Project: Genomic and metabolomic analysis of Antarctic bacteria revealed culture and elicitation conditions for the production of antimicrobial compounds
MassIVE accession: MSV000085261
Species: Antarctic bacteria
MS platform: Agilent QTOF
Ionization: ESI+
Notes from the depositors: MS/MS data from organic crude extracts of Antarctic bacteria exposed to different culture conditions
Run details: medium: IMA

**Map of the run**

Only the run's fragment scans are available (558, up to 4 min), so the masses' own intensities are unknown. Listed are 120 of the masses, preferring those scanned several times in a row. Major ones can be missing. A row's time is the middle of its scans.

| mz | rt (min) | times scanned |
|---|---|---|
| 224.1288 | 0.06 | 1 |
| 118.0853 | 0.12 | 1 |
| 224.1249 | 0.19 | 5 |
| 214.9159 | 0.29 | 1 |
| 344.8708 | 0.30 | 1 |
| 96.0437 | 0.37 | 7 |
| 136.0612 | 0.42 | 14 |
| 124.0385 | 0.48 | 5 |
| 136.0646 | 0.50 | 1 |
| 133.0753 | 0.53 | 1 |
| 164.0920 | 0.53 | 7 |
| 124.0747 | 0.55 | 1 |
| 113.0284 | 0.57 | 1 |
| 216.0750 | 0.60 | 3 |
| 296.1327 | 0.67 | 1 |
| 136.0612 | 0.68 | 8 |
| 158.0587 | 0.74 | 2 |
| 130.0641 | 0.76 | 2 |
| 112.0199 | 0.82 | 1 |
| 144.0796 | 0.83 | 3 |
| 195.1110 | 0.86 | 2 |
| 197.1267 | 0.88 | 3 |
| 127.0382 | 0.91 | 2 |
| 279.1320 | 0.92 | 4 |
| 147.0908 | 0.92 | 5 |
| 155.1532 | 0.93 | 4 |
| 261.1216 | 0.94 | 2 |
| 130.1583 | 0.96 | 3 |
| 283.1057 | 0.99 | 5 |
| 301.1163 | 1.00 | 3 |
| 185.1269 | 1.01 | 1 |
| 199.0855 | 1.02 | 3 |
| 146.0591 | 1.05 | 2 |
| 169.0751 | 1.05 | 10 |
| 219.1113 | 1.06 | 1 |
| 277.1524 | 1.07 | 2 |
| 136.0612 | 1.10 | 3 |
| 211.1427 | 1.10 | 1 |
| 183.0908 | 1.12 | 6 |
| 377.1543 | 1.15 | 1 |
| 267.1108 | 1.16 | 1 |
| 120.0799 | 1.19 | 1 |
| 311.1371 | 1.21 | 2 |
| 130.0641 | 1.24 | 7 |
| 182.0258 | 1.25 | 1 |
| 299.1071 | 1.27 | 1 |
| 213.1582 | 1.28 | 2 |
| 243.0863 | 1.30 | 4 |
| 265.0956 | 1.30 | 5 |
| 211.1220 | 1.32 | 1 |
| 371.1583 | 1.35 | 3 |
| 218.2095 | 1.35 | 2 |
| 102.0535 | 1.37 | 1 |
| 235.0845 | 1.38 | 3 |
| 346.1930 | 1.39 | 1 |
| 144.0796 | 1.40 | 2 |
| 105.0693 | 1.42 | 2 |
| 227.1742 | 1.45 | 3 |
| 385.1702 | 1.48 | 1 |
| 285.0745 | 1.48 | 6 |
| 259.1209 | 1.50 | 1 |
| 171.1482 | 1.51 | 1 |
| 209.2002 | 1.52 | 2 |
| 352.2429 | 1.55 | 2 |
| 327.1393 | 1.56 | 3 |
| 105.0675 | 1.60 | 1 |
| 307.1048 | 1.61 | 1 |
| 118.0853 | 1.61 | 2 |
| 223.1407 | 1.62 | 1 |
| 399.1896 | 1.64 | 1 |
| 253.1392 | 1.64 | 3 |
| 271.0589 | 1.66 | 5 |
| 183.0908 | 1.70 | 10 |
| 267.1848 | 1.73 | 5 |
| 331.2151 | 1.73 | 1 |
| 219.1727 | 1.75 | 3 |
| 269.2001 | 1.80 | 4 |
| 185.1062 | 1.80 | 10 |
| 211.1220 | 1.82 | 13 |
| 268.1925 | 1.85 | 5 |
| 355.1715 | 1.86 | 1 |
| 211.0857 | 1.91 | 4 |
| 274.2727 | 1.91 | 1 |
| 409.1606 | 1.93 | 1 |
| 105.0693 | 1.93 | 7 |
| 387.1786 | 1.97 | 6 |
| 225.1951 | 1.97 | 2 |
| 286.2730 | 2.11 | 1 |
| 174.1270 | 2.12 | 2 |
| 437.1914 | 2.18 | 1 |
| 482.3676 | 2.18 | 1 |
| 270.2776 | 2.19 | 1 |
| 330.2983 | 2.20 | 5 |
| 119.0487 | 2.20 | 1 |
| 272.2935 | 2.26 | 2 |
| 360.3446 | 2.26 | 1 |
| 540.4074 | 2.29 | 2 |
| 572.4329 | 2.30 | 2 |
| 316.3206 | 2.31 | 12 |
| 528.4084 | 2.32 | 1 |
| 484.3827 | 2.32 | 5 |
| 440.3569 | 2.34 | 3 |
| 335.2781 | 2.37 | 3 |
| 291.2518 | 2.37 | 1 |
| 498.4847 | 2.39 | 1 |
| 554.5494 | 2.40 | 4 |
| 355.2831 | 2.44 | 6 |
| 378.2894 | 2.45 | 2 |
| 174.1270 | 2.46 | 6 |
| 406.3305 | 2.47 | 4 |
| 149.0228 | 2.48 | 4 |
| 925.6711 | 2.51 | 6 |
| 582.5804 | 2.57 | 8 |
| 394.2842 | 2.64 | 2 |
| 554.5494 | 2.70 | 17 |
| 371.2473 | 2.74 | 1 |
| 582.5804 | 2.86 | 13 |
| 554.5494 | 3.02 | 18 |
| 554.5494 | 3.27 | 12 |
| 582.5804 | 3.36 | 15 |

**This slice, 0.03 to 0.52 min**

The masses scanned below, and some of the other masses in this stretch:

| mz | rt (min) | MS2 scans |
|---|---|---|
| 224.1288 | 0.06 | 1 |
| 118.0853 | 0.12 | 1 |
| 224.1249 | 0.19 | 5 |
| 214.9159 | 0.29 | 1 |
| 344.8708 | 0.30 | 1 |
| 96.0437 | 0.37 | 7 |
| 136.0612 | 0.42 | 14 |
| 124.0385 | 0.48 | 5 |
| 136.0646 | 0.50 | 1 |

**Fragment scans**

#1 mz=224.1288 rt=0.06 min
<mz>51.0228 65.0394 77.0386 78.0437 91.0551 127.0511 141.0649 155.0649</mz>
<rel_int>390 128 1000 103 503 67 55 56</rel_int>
Tentative composition C12H18NO3+. A better scan would help confirm this.
Fragment ions: m/z 51.0228 C4H3+; m/z 65.0394 C5H5+; m/z 77.0386 C6H5+; m/z 91.0551 C7H7+

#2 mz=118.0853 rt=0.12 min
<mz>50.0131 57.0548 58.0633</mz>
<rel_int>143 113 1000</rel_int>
The ion is C5H12NO2+. A better scan would help confirm this. Some main peaks are unassigned, so the spectrum may be mixed.

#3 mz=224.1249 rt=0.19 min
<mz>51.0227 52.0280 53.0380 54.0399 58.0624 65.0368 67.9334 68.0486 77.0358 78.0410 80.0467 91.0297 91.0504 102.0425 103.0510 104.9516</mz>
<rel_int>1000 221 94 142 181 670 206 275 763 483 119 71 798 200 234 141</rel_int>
The ion is C12H18NO3+. A better scan would help confirm this. Some main peaks are unassigned, so the spectrum may be mixed.

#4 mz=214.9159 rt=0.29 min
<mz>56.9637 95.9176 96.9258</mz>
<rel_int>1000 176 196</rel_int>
Likely inorganic or metal-containing ion.

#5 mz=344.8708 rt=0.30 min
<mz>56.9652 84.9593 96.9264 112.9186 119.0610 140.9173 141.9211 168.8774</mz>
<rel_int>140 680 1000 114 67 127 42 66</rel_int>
Likely inorganic or metal-containing ion.

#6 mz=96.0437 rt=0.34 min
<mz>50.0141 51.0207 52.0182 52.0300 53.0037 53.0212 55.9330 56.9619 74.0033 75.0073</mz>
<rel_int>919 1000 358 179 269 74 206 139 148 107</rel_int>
The ion is C5H6NO+. A better scan would help confirm this.

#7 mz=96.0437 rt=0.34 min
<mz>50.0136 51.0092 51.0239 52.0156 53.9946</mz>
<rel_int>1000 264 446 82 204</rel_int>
Likely formula C5H5NO ([M+H]+, ion C5H6NO+).
Structure candidates for C5H5NO [M+H]+, most likely first: 2-Pyridone, O=c1cccc[nH]1: 0.22; Pyridine-N-oxide, [O-][n+]1ccccc1: 0.04; 3-hydroxypyridine, Oc1cccnc1: 0.04; N-cyclopent-2-yn-1-ylidenehydroxylamine, ON=C1C#CCC1: 0.04; pyran-4-imine, N=c1ccocc1: 0.04; other: 0.62
Fragment ions: m/z 51.0239 C4H3+

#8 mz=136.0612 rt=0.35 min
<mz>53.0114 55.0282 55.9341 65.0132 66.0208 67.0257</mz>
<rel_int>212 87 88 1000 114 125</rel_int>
The ion is C5H6N5+.
Fragment ions: m/z 55.0282 C2H3N2+; m/z 65.0132 C3HN2+

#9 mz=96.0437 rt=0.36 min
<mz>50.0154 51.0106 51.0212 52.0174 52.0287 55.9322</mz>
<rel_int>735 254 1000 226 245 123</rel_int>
Likely formula C5H5NO ([M+H]+, ion C5H6NO+).
Structure candidates for C5H5NO [M+H]+, most likely first: 2-Pyridone, O=c1cccc[nH]1: 0.22; Pyridine-N-oxide, [O-][n+]1ccccc1: 0.04; 3-hydroxypyridine, Oc1cccnc1: 0.04; N-cyclopent-2-yn-1-ylidenehydroxylamine, ON=C1C#CCC1: 0.04; pyran-4-imine, N=c1ccocc1: 0.04; other: 0.62
Fragment ions: m/z 51.0212 C4H3+

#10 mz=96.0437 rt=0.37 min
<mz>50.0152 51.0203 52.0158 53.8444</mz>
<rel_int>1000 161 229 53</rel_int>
The ion is C5H6NO+.

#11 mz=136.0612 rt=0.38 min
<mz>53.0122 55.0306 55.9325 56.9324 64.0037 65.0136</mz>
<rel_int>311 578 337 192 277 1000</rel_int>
The ion is C5H6N5+.
Fragment ions: m/z 53.0122 C2HN2+; m/z 65.0136 C3HN2+

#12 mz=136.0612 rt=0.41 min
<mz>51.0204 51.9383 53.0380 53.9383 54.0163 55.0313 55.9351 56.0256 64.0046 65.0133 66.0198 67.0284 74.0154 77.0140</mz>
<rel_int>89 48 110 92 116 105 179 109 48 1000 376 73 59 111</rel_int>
The ion is C5H6N5+.
Fragment ions: m/z 65.0133 C3HN2+; m/z 67.0284 C3H3N2+; m/z 77.0140 C4HN2+

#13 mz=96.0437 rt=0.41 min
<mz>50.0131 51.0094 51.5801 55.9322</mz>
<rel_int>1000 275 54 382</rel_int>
The ion is C5H6NO+. A better scan would help confirm this. Some main peaks are unassigned, so the spectrum may be mixed.

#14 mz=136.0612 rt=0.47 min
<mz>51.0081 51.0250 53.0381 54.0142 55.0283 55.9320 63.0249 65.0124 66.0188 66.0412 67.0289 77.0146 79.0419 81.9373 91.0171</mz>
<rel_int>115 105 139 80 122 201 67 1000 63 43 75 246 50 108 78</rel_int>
The ion is C5H6N5+.
Fragment ions: m/z 55.0283 C2H3N2+; m/z 65.0124 C3HN2+; m/z 67.0289 C3H3N2+; m/z 77.0146 C4HN2+

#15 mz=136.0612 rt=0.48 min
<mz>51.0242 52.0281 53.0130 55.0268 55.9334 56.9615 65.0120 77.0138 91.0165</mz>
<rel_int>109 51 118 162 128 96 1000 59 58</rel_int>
The ion is C5H6N5+.
Fragment ions: m/z 53.0130 C2HN2+; m/z 65.0120 C3HN2+; m/z 77.0138 C4HN2+

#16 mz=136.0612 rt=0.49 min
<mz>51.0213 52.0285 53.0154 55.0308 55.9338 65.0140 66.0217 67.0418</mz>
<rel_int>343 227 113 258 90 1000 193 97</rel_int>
The ion is C5H6N5+. Likely class: Imidazopyrimidines.
Fragment ions: m/z 65.0140 C3HN2+

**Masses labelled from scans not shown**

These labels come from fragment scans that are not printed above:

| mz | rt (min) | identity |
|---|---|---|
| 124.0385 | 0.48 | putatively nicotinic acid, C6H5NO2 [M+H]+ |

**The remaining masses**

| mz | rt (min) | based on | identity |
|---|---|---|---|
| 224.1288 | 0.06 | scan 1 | tentatively C12H18NO3+ |
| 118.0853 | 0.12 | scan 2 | probably C5H12NO2+ (the spectrum may be mixed) |
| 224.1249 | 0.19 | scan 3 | probably C12H18NO3+ (the spectrum may be mixed) |
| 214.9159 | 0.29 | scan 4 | probably an inorganic or metal-containing ion |
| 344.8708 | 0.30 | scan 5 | probably an inorganic or metal-containing ion |
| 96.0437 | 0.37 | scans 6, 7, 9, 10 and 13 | probably C5H5NO [M+H]+ |
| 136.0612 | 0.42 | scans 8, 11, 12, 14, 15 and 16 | C5H6N5+ |
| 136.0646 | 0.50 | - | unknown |